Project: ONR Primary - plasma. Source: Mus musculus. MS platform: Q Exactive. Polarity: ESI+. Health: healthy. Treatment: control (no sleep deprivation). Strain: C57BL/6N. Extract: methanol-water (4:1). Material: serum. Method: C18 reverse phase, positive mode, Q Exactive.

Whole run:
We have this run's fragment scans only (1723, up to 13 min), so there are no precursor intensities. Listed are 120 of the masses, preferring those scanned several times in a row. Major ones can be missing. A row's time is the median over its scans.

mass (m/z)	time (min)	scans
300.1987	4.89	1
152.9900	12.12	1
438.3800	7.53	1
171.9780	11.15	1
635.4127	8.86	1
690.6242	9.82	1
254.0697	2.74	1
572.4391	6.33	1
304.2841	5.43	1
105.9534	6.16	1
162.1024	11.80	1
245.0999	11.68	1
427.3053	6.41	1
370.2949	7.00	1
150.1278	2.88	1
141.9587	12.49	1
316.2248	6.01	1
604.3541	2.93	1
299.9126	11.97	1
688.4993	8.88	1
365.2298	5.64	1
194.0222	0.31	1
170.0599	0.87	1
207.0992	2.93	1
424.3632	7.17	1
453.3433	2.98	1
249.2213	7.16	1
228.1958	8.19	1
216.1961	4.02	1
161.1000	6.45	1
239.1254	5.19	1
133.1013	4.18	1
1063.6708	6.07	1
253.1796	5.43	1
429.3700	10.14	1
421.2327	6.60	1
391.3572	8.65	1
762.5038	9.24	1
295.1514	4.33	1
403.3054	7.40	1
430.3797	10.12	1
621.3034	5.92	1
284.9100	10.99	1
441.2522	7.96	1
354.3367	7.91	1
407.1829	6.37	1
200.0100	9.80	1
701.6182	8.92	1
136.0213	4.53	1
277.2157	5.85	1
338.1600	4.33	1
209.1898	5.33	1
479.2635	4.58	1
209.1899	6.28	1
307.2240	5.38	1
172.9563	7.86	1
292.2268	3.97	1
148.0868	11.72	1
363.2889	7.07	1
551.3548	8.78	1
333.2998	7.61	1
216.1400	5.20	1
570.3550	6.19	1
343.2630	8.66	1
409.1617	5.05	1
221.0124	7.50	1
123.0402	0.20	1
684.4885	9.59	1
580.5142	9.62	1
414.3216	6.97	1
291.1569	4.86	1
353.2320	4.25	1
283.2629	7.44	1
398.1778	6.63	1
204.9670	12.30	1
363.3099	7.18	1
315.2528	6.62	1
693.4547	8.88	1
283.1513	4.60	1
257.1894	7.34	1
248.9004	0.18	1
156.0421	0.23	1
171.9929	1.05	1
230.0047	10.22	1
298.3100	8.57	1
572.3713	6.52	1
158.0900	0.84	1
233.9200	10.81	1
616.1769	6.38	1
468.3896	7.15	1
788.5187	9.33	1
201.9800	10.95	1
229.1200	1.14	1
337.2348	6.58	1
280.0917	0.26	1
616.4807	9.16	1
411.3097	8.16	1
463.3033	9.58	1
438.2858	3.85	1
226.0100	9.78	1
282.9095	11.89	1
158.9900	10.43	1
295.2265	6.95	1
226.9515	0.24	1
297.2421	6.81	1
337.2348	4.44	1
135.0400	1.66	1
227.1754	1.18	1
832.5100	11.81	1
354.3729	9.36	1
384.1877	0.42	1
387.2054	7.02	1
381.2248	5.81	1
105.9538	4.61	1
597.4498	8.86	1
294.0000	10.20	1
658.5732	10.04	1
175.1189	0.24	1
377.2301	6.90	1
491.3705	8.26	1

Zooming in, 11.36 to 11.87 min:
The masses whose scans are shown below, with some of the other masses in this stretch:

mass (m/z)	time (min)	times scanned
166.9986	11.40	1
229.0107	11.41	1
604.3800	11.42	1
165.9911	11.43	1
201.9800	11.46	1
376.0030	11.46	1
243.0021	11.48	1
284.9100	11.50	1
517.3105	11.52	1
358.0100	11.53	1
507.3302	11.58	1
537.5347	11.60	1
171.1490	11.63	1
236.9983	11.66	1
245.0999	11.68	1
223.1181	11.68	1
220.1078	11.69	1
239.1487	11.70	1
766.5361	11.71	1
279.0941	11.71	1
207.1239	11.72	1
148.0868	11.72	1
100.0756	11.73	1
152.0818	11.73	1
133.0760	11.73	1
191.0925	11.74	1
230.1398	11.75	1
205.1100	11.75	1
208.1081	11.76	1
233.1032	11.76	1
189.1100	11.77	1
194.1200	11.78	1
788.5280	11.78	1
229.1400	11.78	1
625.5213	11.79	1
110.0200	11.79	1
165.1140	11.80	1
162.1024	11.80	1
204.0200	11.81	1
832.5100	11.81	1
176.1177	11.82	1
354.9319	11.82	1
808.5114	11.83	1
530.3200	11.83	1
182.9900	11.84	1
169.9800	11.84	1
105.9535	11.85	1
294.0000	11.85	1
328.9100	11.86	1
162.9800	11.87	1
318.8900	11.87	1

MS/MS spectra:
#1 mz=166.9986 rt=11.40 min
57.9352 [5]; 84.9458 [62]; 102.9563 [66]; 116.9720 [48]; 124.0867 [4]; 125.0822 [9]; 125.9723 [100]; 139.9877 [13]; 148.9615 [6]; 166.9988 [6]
Likely inorganic or metal-containing ion.

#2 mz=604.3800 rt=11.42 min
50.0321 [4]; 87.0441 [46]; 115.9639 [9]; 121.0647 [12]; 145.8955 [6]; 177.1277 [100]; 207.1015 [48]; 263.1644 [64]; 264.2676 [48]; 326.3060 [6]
Low-mass fragments fit 121.0647 C8H9O+, 87.0441 C4H7O2+. No confident formula. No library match.

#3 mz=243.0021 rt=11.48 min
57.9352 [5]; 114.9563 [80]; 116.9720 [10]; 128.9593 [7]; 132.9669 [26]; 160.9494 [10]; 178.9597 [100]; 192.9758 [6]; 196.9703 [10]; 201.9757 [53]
Likely inorganic or metal-containing ion.

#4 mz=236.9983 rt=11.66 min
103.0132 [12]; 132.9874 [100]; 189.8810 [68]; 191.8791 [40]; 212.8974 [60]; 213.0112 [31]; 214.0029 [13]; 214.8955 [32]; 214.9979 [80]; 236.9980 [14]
Likely inorganic or metal-containing ion.

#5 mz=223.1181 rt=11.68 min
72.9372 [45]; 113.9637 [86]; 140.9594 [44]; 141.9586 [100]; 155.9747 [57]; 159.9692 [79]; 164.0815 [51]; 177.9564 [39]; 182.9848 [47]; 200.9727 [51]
Tentative composition C9H19O6+. This spectrum alone may not be enough to confirm it. Some main peaks are unassigned, so the spectrum may be mixed.

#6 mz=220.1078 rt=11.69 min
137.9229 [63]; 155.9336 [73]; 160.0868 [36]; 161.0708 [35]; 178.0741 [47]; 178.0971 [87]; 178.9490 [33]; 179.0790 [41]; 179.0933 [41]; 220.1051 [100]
Losses from the precursor: C2H2O to 178.0971, C2H4O2 to 160.0868. Low-mass fragments fit 160.0868 C9H10N3+. No confident formula. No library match.

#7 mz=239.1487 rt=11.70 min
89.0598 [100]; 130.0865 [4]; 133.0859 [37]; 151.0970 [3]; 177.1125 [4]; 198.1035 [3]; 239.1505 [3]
Likely pentaethylene glycol, OCCOCCOCCOCCOCCO (C10H22O6, [M+H]+).
Fragment ions:
- 89.0598 C4H9O2+
- 133.0859 C6H13O3+
- 239.1505 C10H23O6+ (precursor)
Chance of each structure for C10H22O6 [M+H]+:
- pentaethylene glycol, OCCOCCOCCOCCOCCO, p=89%
- something else, p=11%

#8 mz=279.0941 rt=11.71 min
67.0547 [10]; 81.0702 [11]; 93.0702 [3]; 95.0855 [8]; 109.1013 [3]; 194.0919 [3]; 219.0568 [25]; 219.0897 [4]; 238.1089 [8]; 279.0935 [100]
Low-mass fragments fit 95.0855 C7H11+, 93.0702 C7H9+, 81.0702 C6H9+, 67.0547 C5H7+. No confident formula. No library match.

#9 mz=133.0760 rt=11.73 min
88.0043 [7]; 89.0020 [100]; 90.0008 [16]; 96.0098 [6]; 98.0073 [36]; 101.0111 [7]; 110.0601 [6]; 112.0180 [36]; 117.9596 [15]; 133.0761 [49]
The ion is C8H9N2+. Possibly formed in the source. Some main peaks are unassigned, so the spectrum may be mixed.

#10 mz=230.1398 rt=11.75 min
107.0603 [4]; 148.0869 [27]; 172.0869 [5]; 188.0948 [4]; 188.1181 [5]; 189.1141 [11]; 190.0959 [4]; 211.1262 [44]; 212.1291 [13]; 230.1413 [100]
Ion C12H16N5+, likely [M+H]+ of C12H15N5; structure open.

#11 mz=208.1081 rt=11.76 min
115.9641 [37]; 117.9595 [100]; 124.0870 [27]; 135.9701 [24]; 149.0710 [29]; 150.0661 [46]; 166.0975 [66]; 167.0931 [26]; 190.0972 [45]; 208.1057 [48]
Tentative composition C10H14N3O2+.
Fragment ions:
- 124.0870 C6H10N3+
- 149.0710 C8H9N2O+
- 150.0661 C7H8N3O+
- 166.0975 C8H12N3O+
- 190.0972 C10H12N3O+
- 208.1057 C10H14N3O2+ (precursor)
Chance of each structure for C10H13N3O2 [M+H]+:
- N-(3-acetamido-5-aminophenyl)acetamide, CC(=O)Nc1cc(N)cc(NC(C)=O)c1, p=10%
- N-(3-acetamido-4-aminophenyl)acetamide, CC(=O)Nc1ccc(N)c(NC(C)=O)c1, p=5%
- N-(4-acetamido-3-aminophenyl)acetamide, CC(=O)Nc1ccc(NC(C)=O)c(N)c1, p=3%
- something else, p=82%

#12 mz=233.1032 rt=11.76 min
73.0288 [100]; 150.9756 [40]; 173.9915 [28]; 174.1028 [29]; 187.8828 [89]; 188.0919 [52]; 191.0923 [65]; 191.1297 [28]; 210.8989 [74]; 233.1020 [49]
Losses from the precursor: C2H2O to 191.0923. Low-mass fragments fit 174.1028 C10H12N3+, 73.0288 C3H5O2+. No confident formula. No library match.

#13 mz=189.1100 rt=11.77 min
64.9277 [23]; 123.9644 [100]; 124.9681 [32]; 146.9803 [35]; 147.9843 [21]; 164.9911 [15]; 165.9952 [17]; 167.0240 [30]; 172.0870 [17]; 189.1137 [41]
No confident formula. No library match.

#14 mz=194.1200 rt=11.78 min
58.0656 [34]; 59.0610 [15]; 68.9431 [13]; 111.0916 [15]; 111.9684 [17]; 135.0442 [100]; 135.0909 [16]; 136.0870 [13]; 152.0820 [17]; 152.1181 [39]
Low-mass fragments fit 58.0656 C3H8N+. No confident formula. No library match.

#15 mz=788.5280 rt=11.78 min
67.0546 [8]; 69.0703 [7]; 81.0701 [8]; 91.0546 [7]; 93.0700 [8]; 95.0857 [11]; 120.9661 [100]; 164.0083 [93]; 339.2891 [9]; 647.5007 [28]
Low-mass fragments fit 95.0857 C7H11+, 93.0700 C7H9+, 91.0546 C7H7+, 81.0701 C6H9+, 69.0703 C5H9+, 67.0546 C5H7+. No confident formula. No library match.

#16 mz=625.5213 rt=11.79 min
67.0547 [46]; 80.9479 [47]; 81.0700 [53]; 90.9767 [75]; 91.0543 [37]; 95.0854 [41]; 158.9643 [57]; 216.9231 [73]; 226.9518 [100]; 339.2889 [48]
Low-mass fragments fit 95.0854 C7H11+, 91.0543 C7H7+, 81.0700 C6H9+, 67.0547 C5H7+. No confident formula. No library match.

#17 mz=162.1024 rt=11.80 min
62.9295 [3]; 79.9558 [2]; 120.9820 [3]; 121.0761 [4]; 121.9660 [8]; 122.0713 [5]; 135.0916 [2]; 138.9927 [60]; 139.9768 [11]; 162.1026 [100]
The ion is C9H12N3+. This scan alone may not settle the call.

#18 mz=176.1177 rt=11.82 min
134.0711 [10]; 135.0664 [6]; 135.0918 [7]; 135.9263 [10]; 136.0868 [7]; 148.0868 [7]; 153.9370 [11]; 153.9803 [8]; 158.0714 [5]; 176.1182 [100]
The ion is C10H14N3+. This scan alone may not settle the call.
Fragment ions:
- 134.0711 C7H8N3+
- 135.0918 C8H11N2+
- 136.0868 C7H10N3+
- 148.0868 C8H10N3+
- 176.1182 C10H14N3+ (precursor)

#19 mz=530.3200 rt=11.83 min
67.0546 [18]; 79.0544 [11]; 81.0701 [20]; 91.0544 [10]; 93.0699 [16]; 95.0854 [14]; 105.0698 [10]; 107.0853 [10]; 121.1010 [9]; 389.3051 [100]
Low-mass fragments fit 121.1010 C9H13+, 107.0853 C8H11+, 105.0698 C8H9+, 95.0854 C7H11+, 93.0699 C7H9+, 91.0544 C7H7+, 81.0701 C6H9+, 79.0544 C6H7+, 67.0546 C5H7+. No confident formula. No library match.

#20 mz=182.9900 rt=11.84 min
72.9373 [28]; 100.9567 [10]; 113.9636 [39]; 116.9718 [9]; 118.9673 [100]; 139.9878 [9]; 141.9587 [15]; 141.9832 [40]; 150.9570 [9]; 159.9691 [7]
Likely inorganic or metal-containing ion.

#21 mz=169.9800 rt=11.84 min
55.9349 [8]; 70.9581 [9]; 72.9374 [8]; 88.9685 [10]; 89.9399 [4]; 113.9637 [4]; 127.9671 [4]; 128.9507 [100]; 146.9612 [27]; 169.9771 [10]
Likely inorganic or metal-containing ion.

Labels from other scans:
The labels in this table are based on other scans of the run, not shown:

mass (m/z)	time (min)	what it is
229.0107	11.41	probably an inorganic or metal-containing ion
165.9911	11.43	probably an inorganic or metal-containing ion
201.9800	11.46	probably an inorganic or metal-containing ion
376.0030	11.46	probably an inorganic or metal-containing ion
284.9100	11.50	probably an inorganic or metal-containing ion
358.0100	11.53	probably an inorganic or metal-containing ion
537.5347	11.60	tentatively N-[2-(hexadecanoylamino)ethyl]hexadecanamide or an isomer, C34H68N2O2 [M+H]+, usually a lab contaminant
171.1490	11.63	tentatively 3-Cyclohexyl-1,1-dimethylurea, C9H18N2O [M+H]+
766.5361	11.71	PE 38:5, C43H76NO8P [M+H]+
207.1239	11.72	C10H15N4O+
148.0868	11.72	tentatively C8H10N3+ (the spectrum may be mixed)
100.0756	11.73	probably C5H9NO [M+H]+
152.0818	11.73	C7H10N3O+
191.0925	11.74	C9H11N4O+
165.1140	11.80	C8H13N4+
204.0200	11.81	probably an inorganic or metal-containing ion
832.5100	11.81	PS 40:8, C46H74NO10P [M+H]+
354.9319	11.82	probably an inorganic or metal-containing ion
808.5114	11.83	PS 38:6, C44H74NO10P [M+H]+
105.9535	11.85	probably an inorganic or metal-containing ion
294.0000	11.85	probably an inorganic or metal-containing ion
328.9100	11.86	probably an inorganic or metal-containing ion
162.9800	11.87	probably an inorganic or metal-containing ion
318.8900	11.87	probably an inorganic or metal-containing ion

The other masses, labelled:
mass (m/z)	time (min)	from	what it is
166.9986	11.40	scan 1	probably an inorganic or metal-containing ion
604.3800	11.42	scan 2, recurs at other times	not assigned (perhaps background, or a peak's tail)
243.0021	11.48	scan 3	probably an inorganic or metal-containing ion
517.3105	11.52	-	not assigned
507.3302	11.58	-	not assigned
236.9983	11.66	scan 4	probably an inorganic or metal-containing ion
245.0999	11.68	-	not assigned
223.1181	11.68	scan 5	tentatively C9H19O6+ (the spectrum may be mixed)
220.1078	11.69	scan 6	not assigned
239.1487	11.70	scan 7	likely pentaethylene glycol, C10H22O6 [M+H]+, usually a lab contaminant
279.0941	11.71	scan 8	not assigned
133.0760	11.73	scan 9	probably C8H9N2+ (the spectrum may be mixed)
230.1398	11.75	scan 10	probably C12H15N5 [M+H]+
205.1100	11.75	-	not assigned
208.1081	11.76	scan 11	tentatively C10H14N3O2+
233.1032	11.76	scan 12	not assigned
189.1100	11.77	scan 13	not assigned
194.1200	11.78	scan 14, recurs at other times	not assigned (perhaps background, or a peak's tail)
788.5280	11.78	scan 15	not assigned
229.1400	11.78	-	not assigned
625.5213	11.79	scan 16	not assigned
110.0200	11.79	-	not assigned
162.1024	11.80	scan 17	probably C9H12N3+
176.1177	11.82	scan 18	probably C10H14N3+
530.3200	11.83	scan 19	not assigned
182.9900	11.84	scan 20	probably an inorganic or metal-containing ion
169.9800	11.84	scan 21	probably an inorganic or metal-containing ion